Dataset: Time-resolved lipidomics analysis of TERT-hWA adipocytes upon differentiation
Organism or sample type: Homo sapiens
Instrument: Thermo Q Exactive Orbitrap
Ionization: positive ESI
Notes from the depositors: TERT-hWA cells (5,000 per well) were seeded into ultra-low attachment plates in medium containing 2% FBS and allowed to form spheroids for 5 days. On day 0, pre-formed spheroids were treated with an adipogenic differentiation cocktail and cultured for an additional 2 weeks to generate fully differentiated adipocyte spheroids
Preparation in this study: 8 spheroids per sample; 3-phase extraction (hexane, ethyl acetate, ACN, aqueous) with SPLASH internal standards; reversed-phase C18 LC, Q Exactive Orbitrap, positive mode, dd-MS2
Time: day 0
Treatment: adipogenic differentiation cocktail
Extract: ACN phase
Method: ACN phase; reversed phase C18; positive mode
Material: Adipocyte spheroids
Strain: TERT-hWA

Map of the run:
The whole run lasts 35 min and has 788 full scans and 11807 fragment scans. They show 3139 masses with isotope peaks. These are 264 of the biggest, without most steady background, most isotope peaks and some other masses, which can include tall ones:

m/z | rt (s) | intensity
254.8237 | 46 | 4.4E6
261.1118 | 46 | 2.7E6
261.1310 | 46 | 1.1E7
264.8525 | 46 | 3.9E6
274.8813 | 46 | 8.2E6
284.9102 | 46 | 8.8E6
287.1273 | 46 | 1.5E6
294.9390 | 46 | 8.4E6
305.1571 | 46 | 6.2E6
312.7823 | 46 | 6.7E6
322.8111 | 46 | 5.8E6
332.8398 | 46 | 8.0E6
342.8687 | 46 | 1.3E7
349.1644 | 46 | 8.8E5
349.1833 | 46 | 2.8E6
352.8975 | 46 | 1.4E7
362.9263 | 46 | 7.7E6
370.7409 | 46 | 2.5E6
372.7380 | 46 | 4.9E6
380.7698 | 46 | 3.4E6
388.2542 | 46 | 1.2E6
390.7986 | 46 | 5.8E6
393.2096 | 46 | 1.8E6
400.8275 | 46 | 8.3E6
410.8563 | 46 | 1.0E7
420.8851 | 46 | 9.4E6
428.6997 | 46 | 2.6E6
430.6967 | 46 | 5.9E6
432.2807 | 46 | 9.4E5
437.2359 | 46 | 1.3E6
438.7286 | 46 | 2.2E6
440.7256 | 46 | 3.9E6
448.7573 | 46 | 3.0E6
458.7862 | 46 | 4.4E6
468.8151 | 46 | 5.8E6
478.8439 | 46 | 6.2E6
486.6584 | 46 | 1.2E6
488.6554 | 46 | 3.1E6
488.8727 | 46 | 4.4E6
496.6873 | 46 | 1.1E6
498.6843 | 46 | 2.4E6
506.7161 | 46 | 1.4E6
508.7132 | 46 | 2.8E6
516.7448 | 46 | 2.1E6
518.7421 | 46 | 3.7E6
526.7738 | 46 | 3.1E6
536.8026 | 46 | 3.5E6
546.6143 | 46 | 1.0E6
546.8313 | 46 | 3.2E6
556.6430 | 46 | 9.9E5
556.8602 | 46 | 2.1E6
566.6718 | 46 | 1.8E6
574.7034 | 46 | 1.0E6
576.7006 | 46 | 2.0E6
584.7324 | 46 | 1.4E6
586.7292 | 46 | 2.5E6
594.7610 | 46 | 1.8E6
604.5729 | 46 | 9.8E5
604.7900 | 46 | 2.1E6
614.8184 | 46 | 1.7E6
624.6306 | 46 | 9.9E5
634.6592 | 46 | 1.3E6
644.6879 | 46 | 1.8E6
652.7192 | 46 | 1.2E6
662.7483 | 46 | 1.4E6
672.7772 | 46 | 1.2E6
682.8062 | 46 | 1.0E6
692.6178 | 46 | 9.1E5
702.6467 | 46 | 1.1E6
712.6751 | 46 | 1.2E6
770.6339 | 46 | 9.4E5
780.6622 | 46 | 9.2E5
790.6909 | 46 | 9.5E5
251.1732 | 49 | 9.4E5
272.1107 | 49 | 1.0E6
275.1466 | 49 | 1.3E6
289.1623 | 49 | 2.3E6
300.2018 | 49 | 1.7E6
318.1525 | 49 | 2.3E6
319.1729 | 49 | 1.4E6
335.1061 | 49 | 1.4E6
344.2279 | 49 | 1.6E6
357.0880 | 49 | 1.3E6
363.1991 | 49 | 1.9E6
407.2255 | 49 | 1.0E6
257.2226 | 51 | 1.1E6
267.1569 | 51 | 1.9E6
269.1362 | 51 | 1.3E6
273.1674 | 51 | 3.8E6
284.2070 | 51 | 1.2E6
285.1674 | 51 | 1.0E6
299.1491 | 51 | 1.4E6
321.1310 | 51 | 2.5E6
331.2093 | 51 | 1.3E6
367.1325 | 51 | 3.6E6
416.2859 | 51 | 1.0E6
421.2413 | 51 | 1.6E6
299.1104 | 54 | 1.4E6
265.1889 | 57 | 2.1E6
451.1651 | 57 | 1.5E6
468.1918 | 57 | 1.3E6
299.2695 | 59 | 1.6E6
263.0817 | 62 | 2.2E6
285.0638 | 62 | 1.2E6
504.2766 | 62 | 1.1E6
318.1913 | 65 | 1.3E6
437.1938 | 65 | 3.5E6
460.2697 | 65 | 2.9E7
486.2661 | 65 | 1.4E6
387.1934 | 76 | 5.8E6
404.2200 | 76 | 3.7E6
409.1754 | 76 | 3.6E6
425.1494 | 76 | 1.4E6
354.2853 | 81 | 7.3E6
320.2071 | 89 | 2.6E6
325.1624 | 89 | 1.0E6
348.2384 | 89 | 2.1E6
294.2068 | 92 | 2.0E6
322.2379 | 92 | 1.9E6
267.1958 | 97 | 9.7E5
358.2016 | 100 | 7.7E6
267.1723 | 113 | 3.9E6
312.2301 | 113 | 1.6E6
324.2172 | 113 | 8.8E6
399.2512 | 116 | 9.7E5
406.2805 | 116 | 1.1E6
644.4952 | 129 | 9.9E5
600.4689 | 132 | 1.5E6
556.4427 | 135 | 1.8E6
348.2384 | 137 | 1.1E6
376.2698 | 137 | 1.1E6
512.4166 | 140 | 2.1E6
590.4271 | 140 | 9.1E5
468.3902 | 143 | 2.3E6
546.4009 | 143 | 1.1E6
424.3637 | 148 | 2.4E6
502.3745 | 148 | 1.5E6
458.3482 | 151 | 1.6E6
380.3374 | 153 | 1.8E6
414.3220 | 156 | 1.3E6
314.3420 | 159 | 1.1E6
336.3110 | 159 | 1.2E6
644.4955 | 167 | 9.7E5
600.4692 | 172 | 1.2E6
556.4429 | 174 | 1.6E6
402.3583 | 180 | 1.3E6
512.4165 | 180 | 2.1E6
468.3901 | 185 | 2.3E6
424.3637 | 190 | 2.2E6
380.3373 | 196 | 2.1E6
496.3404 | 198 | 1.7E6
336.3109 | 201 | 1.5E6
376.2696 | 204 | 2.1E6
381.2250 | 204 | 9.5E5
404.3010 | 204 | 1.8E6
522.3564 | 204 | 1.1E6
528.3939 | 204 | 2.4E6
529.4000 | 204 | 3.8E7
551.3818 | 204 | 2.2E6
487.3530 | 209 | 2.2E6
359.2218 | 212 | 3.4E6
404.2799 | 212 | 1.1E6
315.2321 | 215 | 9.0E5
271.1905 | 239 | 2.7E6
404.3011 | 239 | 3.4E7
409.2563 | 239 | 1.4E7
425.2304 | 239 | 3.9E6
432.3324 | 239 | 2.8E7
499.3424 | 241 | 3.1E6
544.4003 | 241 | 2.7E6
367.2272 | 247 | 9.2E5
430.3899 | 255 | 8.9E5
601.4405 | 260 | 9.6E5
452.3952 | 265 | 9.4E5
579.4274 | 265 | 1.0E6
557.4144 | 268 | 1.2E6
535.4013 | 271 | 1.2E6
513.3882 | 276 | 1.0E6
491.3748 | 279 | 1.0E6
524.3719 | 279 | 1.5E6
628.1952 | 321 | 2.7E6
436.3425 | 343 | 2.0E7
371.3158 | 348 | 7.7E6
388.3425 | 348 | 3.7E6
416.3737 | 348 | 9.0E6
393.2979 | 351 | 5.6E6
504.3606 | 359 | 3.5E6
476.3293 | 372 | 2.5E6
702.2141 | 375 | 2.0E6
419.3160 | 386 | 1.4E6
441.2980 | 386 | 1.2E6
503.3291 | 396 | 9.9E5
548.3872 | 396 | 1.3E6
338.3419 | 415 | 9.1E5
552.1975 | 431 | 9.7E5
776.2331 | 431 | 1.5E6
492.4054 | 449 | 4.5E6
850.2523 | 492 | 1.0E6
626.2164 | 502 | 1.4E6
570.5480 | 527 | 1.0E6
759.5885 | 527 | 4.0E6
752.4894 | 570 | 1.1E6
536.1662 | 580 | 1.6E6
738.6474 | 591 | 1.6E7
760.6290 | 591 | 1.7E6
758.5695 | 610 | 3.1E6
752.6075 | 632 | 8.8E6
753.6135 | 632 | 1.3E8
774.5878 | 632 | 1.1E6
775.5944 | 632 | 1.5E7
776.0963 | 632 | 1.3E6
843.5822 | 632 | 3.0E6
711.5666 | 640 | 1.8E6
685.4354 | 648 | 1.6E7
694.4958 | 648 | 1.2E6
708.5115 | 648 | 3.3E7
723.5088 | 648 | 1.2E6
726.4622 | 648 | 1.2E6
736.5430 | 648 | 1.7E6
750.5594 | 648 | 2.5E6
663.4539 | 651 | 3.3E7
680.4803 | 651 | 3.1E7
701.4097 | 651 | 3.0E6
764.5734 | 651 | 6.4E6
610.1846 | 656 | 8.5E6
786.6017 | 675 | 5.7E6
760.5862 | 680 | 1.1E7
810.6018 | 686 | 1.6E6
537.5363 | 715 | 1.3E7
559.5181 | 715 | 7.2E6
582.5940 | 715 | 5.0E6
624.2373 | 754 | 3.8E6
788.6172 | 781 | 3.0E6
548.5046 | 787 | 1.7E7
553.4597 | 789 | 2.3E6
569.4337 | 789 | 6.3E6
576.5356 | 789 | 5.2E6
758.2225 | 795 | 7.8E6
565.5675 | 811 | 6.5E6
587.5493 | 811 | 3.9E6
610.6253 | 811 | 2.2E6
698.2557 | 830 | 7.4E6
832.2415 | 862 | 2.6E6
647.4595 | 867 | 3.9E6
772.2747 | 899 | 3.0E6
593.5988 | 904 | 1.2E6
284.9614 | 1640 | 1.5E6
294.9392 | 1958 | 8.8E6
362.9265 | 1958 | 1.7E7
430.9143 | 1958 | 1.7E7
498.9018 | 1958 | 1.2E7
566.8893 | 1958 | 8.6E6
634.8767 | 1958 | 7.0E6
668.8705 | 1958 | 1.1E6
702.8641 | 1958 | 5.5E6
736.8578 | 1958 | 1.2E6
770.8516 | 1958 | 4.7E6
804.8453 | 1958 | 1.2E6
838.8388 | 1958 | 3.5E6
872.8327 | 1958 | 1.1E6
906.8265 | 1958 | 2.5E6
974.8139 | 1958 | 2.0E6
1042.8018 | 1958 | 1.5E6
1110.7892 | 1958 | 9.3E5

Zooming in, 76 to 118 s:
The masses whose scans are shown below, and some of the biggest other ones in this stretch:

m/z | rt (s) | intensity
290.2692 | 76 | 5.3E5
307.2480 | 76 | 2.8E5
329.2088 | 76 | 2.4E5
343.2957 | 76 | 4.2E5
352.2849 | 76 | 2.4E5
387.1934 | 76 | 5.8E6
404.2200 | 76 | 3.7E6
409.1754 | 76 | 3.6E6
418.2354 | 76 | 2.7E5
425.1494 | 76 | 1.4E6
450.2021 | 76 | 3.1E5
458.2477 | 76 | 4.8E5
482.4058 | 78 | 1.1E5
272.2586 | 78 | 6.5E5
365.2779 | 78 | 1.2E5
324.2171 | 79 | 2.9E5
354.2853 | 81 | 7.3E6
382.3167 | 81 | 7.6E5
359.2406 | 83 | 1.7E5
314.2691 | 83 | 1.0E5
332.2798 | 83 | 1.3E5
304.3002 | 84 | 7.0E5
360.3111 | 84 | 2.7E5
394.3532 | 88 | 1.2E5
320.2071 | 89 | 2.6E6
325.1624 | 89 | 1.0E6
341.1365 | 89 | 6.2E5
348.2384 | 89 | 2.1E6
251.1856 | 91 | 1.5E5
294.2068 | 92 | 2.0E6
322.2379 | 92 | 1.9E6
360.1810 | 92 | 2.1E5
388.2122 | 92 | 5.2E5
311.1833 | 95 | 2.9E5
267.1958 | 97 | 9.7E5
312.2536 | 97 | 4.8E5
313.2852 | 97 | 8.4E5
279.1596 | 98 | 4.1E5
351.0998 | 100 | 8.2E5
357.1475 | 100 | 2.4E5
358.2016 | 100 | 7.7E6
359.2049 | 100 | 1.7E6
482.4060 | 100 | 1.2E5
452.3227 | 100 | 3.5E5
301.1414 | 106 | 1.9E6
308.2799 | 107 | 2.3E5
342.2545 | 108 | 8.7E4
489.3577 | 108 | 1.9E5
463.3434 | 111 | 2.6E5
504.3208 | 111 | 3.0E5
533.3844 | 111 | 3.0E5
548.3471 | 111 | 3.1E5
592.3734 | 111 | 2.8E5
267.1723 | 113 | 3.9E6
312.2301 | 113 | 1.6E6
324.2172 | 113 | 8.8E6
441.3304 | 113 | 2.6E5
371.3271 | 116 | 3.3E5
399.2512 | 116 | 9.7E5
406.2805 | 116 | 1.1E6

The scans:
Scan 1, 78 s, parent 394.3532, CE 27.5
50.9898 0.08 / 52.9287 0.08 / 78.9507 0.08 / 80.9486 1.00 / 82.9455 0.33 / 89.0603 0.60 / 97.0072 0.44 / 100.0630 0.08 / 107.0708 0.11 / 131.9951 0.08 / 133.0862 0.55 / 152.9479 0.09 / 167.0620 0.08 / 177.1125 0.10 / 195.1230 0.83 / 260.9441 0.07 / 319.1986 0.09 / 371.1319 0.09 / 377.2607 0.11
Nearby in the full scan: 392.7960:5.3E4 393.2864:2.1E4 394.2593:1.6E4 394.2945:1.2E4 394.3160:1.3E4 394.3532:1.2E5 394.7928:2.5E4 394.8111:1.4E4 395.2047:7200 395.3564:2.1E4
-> Tentative composition C21H48NO5+. The call may need more than this one scan. (p = 0.78).
Candidates for C21H44O5 [M+NH4]+, with the chance of each: 2-[2-[2-(2-tridecoxyethoxy)ethoxy]ethoxy]ethanol, CCCCCCCCCCCCCOCCOCCOCCOCCO 0.16; CCCCCCCCCCCC(C)OCCOCCOCCOCCO (in silico) 0.03; other 0.81
Peaks: 107.0708 C4H11O3+; 195.1230 C8H19O5+

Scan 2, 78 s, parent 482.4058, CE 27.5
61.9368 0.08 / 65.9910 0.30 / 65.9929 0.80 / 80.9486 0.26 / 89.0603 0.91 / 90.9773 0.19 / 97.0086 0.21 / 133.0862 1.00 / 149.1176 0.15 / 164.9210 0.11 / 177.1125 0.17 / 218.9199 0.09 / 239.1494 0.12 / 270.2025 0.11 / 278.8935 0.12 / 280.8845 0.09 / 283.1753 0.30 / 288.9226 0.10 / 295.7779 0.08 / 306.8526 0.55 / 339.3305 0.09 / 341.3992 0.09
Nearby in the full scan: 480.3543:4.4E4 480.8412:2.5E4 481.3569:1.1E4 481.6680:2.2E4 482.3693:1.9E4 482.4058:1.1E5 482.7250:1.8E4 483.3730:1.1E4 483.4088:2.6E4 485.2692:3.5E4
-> Ion C25H56NO7+, likely [M+NH4]+ of C25H52O7; structure open.

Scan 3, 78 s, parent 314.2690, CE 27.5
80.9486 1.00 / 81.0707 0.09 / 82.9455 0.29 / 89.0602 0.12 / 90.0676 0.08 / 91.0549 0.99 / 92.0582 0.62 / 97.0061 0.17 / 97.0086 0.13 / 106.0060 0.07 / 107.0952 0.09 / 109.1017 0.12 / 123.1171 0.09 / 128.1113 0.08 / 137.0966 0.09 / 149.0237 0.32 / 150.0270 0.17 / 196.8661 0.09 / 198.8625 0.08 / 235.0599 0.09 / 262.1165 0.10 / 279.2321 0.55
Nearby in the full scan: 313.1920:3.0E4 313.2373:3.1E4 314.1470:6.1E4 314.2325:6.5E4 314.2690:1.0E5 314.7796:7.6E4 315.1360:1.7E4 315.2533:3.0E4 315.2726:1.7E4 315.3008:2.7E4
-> Tentative composition C18H36NO3+. Much of the strong signal is not assigned to this ion. The spectrum may be mixed.

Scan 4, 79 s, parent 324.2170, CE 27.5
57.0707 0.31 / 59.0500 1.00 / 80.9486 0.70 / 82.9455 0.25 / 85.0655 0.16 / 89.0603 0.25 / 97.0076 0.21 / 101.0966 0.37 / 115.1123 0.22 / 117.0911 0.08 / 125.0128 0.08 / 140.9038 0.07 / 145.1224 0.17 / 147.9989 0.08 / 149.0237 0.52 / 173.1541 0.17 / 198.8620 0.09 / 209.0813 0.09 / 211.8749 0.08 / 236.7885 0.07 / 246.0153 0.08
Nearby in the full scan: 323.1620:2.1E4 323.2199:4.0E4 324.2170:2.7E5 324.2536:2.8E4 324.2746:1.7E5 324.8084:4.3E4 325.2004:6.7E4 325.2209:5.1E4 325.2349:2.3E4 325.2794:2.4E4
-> Tentative composition C18H30NO4+. A better scan would help confirm this. (p = 0.71).
Peaks: 57.0707 C4H9+; 59.0500 C3H7O+; 85.0655 C5H9O+; 101.0966 C6H13O+; 115.1123 C7H15O+; 117.0911 C6H13O2+; 145.1224 C8H17O2+; 149.0237 C8H5O3+; 173.1541 C10H21O2+; 209.0813 C11H13O4+

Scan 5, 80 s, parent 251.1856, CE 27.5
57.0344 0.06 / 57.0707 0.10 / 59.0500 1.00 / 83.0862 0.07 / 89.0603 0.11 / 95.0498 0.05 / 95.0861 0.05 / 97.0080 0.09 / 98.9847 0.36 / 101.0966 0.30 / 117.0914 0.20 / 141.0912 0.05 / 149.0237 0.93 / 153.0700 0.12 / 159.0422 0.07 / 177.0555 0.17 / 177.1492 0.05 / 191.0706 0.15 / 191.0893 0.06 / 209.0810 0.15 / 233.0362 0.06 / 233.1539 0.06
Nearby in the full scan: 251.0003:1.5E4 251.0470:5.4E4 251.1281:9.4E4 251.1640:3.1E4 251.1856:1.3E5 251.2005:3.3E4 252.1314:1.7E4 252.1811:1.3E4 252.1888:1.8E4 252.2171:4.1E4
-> Ion C12H27O5+, likely [M+H]+ of C12H26O5; structure open. The spectrum may be mixed.

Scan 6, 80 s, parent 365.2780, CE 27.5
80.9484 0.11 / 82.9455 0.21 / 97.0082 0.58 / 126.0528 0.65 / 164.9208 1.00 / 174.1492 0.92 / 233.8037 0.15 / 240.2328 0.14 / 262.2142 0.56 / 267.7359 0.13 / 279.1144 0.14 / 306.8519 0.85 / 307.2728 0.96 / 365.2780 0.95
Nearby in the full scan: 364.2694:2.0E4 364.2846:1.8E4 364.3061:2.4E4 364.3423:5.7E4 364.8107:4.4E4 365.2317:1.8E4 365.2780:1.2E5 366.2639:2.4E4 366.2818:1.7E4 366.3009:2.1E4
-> Tentative composition C19H38N2NaO3+. (p = 0.72).
Peaks: 126.0528 C4H9NNaO2+; 174.1492 C9H20NO2+; 240.2328 C15H30NO+; 262.2142 C15H29NNaO+; 307.2728 C17H36N2NaO+; 365.2780 C19H38N2NaO3+ precursor

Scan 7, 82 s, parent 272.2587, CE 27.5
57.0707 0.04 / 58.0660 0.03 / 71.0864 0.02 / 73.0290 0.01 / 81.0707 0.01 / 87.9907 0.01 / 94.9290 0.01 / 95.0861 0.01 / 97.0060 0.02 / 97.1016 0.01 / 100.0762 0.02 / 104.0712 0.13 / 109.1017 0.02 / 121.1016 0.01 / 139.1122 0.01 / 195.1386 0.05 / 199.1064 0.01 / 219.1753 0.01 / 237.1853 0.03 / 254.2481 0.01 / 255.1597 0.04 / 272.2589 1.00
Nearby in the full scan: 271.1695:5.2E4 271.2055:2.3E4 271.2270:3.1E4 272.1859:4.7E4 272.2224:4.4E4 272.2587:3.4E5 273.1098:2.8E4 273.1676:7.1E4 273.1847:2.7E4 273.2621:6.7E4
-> Ion formula C16H34NO2+; adduct and structure open. (p = 1.00).
Candidates for C16H33NO2 [M+H]+, with the chance of each: 2-(Dodecyldimethylammonio)acetate, CCCCCCCCCCCC[N+](C)(C)CC(=O)[O-] 0.17; other 0.83
Peaks: 57.0707 C4H9+; 58.0660 C3H8N+; 71.0864 C5H11+; 73.0290 C3H5O2+; 81.0707 C6H9+; 95.0861 C7H11+; 97.1016 C7H13+; 100.0762 C5H10NO+; 104.0712 C4H10NO2+; 109.1017 C8H13+; 121.1016 C9H13+; 139.1122 C9H15O+; 254.2481 C16H32NO+; 272.2589 C16H34NO2+ precursor

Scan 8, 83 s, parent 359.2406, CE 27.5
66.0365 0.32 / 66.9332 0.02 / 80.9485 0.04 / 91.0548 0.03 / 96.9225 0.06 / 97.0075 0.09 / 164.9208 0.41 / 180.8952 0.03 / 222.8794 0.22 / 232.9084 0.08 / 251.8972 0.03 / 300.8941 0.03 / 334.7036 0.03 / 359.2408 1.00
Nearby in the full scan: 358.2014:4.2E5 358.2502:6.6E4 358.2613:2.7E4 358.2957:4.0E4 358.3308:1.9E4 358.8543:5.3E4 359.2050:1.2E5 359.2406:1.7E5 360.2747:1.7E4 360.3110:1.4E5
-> Ion formula C17H36NaO6+; adduct and structure open. This ion alone may not settle the call. The spectrum may be mixed.

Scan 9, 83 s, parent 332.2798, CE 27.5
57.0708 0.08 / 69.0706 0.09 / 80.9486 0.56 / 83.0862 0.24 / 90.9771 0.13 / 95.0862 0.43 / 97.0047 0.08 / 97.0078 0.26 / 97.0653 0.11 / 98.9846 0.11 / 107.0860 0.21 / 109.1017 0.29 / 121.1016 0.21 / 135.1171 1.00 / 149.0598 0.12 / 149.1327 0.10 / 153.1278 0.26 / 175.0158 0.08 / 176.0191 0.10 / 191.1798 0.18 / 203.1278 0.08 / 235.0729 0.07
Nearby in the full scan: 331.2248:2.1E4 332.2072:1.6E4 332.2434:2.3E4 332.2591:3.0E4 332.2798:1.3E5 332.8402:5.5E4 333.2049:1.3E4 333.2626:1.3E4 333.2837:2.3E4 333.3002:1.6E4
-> Ion C18H38NO4+, likely [M+NH4]+ of C18H34O4; structure open. (p = 0.76).
Peaks: 57.0708 C4H9+; 69.0706 C5H9+; 83.0862 C6H11+; 95.0862 C7H11+; 97.0653 C6H9O+; 107.0860 C8H11+; 109.1017 C8H13+; 121.1016 C9H13+; 135.1171 C10H15+; 149.1327 C11H17+; 153.1278 C10H17O+; 203.1278 C10H19O4+

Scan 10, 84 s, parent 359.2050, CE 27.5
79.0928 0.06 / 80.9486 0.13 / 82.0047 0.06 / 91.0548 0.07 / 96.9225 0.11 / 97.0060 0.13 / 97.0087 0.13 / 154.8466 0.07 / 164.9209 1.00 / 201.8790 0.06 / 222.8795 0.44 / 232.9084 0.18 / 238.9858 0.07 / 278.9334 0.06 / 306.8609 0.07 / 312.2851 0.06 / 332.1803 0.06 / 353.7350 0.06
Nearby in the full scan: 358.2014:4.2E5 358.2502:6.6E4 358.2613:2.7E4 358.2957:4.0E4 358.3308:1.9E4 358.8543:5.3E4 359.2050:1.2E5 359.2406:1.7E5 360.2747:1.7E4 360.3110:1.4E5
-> Tentative composition C21H28NO4+. The selected precursor is its M+1 isotope peak. The spectrum may be mixed.

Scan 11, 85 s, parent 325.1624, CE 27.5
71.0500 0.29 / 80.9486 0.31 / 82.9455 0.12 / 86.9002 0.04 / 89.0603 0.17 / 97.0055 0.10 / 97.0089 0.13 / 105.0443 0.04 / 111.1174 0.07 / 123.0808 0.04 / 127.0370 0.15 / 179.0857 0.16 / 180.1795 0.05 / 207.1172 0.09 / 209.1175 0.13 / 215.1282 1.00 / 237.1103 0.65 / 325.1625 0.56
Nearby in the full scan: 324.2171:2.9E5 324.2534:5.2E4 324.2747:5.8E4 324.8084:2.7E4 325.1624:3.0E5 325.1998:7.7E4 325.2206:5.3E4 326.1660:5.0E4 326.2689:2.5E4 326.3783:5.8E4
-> [M+Na]+ of C15H26O6, probably Tributyrin (C4:0), CCCC(=O)OCC(COC(=O)CCC)OC(=O)CCC. (p = 0.84).
Candidates for C15H26O6 [M+Na]+, with the chance of each: Tributyrin (C4:0), CCCC(=O)OCC(COC(=O)CCC)OC(=O)CCC 0.84; 1,1-di(butanoyloxy)propyl butanoate, CCCC(=O)OC(CC)(OC(=O)CCC)OC(=O)CCC 0.04; 2,3-bis(2-methylpropanoyloxy)propyl 2-methylpropanoate, CC(C)C(=O)OCC(COC(=O)C(C)C)OC(=O)C(C)C 0.03; other 0.09
Peaks: 71.0500 C4H7O+ (*C(=O)CCC); 89.0603 C4H9O2+ (*OC(=O)CCC); 111.1174 C8H15+; 123.0808 C8H11O+; 127.0370 C4H8NaO3+; 209.1175 C12H17O3+; 215.1282 C11H19O4+; 237.1103 C11H18NaO4+; 325.1625 C15H26NaO6+ precursor

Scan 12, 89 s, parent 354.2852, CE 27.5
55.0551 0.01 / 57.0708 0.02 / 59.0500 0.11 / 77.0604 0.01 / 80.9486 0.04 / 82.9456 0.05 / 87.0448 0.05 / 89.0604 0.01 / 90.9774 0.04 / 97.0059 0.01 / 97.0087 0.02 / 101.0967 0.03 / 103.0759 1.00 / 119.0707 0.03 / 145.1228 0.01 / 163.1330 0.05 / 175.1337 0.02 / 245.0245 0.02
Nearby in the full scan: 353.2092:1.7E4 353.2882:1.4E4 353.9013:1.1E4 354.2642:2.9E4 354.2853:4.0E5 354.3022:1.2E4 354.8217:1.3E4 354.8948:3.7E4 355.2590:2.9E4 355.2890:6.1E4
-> Ion C17H40NO6+, likely [M+NH4]+ of C17H36O6; structure open. (p = 0.93).
Candidates for C17H36O6 [M+NH4]+, with the chance of each: CCCCOCCOCCOCOCCOCCOCCCC 0.32; other 0.68
Peaks: 59.0500 C3H7O+; 87.0448 C4H7O2+; 103.0759 C5H11O2+; 163.1330 C8H19O3+

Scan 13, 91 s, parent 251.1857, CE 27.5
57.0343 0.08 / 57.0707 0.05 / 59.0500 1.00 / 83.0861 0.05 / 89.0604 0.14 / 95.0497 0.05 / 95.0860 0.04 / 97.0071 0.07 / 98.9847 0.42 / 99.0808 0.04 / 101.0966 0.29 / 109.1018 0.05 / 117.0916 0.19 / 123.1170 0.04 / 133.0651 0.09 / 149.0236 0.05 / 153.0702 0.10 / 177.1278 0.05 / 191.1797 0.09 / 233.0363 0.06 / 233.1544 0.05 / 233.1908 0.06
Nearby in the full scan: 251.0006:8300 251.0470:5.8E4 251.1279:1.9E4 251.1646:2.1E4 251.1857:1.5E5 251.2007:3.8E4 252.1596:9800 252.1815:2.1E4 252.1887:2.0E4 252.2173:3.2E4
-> Ion C12H27O5+, likely [M+H]+ of C12H26O5; structure open. (p = 0.95). Likely class: Organooxygen compounds.
Candidates for C12H26O5 [M+H]+, with the chance of each: Tetrapropylene glycol, CC(O)COC(C)COC(C)COC(C)CO 0.31; 1-[2-[2-(2-hydroxypropoxy)propoxy]propoxy]propan-2-ol, CC(O)COCC(C)OCC(C)OCC(C)O 0.06; 3-[3-[3-(3-hydroxypropoxy)propoxy]propoxy]propan-1-ol, OCCCOCCCOCCCOCCCO 0.05; CC(O)COC(C)COCC(C)OCC(C)O 0.03; other 0.55
Peaks: 57.0343 C3H5O+; 57.0707 C4H9+; 59.0500 C3H7O+; 83.0861 C6H11+; 89.0604 C4H9O2+; 95.0497 C6H7O+; 95.0860 C7H11+; 99.0808 C6H11O+; 101.0966 C6H13O+; 109.1018 C8H13+; 117.0916 C6H13O2+; 123.1170 C9H15+

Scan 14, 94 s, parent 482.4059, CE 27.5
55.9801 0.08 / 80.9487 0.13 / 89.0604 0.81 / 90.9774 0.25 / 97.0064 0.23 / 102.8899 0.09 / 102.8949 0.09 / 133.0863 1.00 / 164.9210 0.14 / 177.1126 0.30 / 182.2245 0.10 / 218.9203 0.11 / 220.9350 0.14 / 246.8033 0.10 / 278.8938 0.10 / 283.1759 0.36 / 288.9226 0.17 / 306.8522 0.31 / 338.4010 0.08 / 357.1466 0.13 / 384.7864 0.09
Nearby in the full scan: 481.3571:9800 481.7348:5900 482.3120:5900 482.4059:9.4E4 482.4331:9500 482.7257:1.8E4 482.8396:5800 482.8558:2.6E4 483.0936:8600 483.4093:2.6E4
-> Ion C25H56NO7+, likely [M+NH4]+ of C25H52O7; structure open. (p = 0.95).
Candidates for C25H52O7 [M+NH4]+, with the chance of each: CCCCCCCCCCCCCOCCOCCOCCOCCOCCOCCO 0.29; CC(C)CCCCCCCCCCOCCOCCOCCOCCOCCOCCO 0.04; CCCCCCCCCCCC(C)OCCOCCOCCOCCOCCOCCO (in silico) 0.04; other 0.63
Peaks: 283.1759 C12H27O7+

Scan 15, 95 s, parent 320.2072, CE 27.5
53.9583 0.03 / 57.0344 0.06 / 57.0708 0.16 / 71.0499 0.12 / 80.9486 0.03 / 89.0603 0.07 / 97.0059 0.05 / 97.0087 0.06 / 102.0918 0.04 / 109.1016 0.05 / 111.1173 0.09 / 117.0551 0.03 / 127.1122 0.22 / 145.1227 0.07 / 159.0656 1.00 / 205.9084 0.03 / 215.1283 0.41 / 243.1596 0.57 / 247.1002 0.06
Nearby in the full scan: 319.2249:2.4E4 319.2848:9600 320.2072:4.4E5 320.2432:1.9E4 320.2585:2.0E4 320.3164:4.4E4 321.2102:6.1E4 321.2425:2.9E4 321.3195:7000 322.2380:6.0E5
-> Appears at about the same time as scan 11, and the two masses fit one molecule, C15H26O6, as [M+Na]+ there and [M+NH4]+ here. The ion is then C15H30NO6+.
Peaks: 57.0344 C3H5O+; 57.0708 C4H9+; 71.0499 C4H7O+; 89.0603 C4H9O2+; 109.1016 C8H13+; 111.1173 C8H15+; 127.1122 C8H15O+; 145.1227 C8H17O2+; 159.0656 C7H11O4+; 215.1283 C11H19O4+; 243.1596 C13H23O4+

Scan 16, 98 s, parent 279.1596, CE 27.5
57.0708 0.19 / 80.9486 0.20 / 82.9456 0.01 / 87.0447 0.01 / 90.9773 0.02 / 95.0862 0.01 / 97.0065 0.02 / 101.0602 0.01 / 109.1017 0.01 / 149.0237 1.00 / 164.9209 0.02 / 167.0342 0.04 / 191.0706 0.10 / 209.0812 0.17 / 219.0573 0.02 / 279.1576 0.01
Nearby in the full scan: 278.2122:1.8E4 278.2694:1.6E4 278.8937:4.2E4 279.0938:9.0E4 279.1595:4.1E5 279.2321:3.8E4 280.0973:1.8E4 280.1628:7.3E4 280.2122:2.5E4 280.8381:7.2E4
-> Ion C16H23O4+, likely [M+H]+ of C16H22O4; structure open. (p = 0.95).
Candidates for C16H22O4 [M+H]+, with the chance of each: 2-O-pentan-2-yl 1-O-propyl benzene-1,2-dicarboxylate, CCCOC(=O)c1ccccc1C(=O)OC(C)CCC 0.06; Dibutyl phthalate, CCCCOC(=O)c1ccccc1C(=O)OCCCC 0.04; Diisobutyl phthalate, CC(C)COC(=O)c1ccccc1C(=O)OCC(C)C 0.03; other 0.87
Peaks: 57.0708 C4H9+; 149.0237 C8H5O3+; 191.0706 C11H11O3+; 209.0812 C11H13O4+; 279.1576 C16H23O4+ precursor

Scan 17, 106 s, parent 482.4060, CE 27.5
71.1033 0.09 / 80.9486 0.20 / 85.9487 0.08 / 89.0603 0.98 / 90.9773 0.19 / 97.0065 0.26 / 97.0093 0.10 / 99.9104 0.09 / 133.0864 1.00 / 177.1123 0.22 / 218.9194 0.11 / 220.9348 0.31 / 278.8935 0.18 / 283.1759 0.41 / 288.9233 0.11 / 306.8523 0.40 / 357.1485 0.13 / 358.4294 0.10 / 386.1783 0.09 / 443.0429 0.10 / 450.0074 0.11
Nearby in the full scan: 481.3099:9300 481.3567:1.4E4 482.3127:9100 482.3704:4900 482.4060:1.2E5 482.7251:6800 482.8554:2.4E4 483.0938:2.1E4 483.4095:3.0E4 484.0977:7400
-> Ion C25H56NO7+, likely [M+NH4]+ of C25H52O7; structure open. (p = 0.95). Likely class: Organooxygen compounds.
Candidates for C25H52O7 [M+NH4]+, with the chance of each: CCCCCCCCCCCCCOCCOCCOCCOCCOCCOCCO 0.29; CC(C)CCCCCCCCCCOCCOCCOCCOCCOCCOCCO 0.04; CCCCCCCCCCCC(C)OCCOCCOCCOCCOCCOCCO (in silico) 0.04; other 0.63
Peaks: 283.1759 C12H27O7+

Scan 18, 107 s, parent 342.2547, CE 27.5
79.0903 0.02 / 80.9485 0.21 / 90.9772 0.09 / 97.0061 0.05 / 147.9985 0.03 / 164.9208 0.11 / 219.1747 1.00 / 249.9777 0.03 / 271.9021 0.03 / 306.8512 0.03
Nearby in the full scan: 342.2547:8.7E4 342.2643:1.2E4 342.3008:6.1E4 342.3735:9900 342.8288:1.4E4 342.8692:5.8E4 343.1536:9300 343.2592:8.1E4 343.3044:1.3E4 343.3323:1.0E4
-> Unknown. The spectrum may be mixed.

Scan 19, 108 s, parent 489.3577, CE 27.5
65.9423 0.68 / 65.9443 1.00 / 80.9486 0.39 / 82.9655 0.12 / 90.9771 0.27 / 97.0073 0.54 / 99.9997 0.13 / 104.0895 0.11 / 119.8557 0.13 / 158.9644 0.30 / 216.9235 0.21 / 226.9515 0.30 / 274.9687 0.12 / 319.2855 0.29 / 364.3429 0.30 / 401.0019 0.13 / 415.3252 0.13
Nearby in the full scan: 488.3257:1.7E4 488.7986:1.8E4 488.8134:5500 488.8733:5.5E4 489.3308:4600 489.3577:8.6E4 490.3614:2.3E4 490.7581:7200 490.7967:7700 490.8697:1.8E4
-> Tentative composition C30H49O5+. The call may need more than this one scan. Much of the strong signal is not assigned to this ion.

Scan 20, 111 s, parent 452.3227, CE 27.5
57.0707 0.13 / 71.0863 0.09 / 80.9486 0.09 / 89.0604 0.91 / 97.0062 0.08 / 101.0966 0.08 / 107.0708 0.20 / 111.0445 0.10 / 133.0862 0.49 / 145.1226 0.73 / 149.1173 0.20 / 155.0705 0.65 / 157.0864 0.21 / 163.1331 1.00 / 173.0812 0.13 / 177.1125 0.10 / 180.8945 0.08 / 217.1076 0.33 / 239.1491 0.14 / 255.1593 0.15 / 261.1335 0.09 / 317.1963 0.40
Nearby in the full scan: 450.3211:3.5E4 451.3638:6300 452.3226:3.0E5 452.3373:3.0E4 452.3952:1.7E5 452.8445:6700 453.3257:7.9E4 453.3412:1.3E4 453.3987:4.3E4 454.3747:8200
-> [M+NH4]+ of C22H42O8, probably Bis[2-(2-butoxyethoxy)ethyl] hexandioate, CCCCOCCOCCOC(=O)CCCCC(=O)OCCOCCOCCCC. (p = 0.71).
Candidates for C22H42O8 [M+NH4]+, with the chance of each: Bis[2-(2-butoxyethoxy)ethyl] hexandioate, CCCCOCCOCCOC(=O)CCCCC(=O)OCCOCCOCCCC 0.71; other 0.29
Peaks: 57.0707 C4H9+ (*CCCC); 71.0863 C5H11+; 89.0604 C4H9O2+; 101.0966 C6H13O+ (*CCOCCCC); 107.0708 C4H11O3+; 111.0445 C6H7O2+; 133.0862 C6H13O3+; 145.1226 C8H17O2+ (*CCOCCOCCCC); 149.1173 C7H17O3+; 155.0705 C8H11O3+; 157.0864 C8H13O3+; 163.1331 C8H19O3+ (*OCCOCCOCCCC); 173.0812 C8H13O4+; 177.1125 C8H17O4+; 217.1076 C10H17O5+; 239.1491 C10H23O6+

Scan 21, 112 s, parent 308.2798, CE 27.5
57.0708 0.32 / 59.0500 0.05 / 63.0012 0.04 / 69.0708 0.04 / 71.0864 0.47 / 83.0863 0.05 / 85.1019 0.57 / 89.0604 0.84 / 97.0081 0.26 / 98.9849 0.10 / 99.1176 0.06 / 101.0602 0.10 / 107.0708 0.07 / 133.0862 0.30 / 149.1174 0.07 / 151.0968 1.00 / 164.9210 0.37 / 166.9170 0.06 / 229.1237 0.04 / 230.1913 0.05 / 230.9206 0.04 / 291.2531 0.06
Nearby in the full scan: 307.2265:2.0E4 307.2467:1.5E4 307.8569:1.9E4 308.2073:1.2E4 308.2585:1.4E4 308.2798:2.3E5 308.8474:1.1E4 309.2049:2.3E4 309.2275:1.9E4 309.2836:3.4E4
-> Tentatively 2-[2-(2-decoxyethoxy)ethoxy]ethanol, CCCCCCCCCCOCCOCCOCCO or a related isomer (C16H34O4, [M+NH4]+). (p = 0.51).
Candidates for C16H34O4 [M+NH4]+, with the chance of each: 2-[2-(2-decoxyethoxy)ethoxy]ethanol, CCCCCCCCCCOCCOCCOCCO 0.39; 2-[2-(2-decan-2-yloxyethoxy)ethoxy]ethanol, CCCCCCCCC(C)OCCOCCOCCO 0.18; other 0.43
Peaks: 57.0708 C4H9+; 59.0500 C3H7O+; 69.0708 C5H9+; 71.0864 C5H11+; 83.0863 C6H11+; 85.1019 C6H13+; 99.1176 C7H15+; 101.0602 C5H9O2+; 107.0708 C4H11O3+; 149.1174 C7H17O3+; 151.0968 C6H15O4+; 291.2531 C16H35O4+

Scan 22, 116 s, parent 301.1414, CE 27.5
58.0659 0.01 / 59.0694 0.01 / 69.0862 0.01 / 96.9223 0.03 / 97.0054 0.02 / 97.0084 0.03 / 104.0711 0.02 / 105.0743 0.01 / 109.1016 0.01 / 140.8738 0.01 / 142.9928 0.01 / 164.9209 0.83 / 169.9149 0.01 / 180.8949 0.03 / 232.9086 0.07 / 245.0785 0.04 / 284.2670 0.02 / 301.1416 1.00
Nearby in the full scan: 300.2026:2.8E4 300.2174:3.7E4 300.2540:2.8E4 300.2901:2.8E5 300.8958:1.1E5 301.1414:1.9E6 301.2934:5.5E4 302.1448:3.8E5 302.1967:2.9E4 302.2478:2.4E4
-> Ion formula C16H22NaO4+; adduct and structure open. This ion alone may not settle the call.

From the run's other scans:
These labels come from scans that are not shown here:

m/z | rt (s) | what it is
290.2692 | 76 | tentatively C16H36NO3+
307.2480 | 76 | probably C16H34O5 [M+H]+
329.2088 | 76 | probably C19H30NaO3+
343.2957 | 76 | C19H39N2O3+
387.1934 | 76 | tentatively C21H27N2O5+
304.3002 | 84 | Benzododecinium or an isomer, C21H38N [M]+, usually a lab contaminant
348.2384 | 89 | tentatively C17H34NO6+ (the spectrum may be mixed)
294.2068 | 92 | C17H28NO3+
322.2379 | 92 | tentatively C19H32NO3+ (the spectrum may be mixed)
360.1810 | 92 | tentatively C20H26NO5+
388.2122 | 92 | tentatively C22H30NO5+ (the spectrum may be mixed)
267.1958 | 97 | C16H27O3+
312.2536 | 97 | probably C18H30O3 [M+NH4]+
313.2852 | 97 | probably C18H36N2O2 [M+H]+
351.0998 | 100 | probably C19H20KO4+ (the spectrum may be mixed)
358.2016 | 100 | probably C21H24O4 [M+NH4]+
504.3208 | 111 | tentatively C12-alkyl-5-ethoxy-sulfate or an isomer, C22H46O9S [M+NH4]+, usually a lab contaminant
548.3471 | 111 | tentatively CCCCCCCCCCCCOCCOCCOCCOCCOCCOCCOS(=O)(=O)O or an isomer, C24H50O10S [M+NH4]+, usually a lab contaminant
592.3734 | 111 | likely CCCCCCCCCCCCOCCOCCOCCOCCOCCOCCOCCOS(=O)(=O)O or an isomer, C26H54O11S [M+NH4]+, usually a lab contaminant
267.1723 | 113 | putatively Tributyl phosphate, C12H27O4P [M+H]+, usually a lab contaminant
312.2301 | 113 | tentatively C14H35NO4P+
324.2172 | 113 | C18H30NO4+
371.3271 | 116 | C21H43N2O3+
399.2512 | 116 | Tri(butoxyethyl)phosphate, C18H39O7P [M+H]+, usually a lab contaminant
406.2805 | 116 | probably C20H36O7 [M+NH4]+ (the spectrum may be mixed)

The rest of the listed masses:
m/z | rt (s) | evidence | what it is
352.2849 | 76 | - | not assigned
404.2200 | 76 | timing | probably [M+NH4]+ of the molecule that gives 387.1934 (tentatively C21H26N2O5)
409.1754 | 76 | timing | probably [M+Na]+ of the molecule that gives 387.1934 (tentatively C21H26N2O5)
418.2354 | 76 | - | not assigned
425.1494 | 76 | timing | probably [M+K]+ of the molecule that gives 387.1934 (tentatively C21H26N2O5)
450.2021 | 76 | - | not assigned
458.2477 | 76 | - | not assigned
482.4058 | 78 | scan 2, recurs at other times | probably C25H52O7 [M+NH4]+ (perhaps background, or a peak's tail)
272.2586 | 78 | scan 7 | C16H34NO2+
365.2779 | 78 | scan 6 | tentatively C19H38N2NaO3+
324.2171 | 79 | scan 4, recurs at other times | tentatively C18H30NO4+ (perhaps background, or a peak's tail)
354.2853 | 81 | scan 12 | probably C17H36O6 [M+NH4]+
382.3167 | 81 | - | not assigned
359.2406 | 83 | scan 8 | probably C17H36NaO6+ (the spectrum may be mixed)
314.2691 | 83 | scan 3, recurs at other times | tentatively C18H36NO3+ (the spectrum may be mixed) (perhaps background, or a peak's tail)
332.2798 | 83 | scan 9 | probably C18H34O4 [M+NH4]+
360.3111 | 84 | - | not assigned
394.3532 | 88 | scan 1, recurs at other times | tentatively C21H48NO5+ (perhaps background, or a peak's tail)
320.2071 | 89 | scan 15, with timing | probably [M+NH4]+ of the molecule that gives 325.1624 (likely Tributyrin (C4:0))
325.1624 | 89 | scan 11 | likely Tributyrin (C4:0), C15H26O6 [M+Na]+
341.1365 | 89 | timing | probably [M+K]+ of the molecule that gives 325.1624 (likely Tributyrin (C4:0))
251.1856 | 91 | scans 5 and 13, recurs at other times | probably C12H26O5 [M+H]+ (the spectrum may be mixed) (perhaps background, or a peak's tail)
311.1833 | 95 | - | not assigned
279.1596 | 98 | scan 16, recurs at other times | probably C16H22O4 [M+H]+ (perhaps background, or a peak's tail)
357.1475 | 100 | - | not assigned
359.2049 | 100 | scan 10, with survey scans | probably an isotope peak of 358.2016
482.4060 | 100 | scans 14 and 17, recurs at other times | probably C25H52O7 [M+NH4]+ (perhaps background, or a peak's tail)
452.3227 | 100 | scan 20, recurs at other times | likely Bis[2-(2-butoxyethoxy)ethyl] hexandioate, C22H42O8 [M+NH4]+, usually a lab contaminant (perhaps background, or a peak's tail)
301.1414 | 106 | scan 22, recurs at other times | probably C16H22NaO4+ (perhaps background, or a peak's tail)
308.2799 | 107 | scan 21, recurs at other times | tentatively 2-[2-(2-decoxyethoxy)ethoxy]ethanol or an isomer, C16H34O4 [M+NH4]+, usually a lab contaminant (perhaps background, or a peak's tail)
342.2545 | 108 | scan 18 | not assigned
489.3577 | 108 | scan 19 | tentatively C30H49O5+ (the spectrum may be mixed)
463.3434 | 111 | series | likely a PEG-type polymer or detergent, one of a series with steps of C2H4O
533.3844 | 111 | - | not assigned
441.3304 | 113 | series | likely a PEG-type polymer or detergent, one of a series with steps of C2H4O

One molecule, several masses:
- At 76 s, 4 masses probably come from one molecule, C21H26N2O5: 387.1934 [M+H]+, 409.1754 [M+Na]+, 404.2200 [M+NH4]+ and 425.1494 [M+K]+.
- At 89 s, 3 masses probably come from one molecule, likely Tributyrin (C4:0) (C15H26O6): 325.1624 [M+Na]+, 320.2071 [M+NH4]+ and 341.1365 [M+K]+.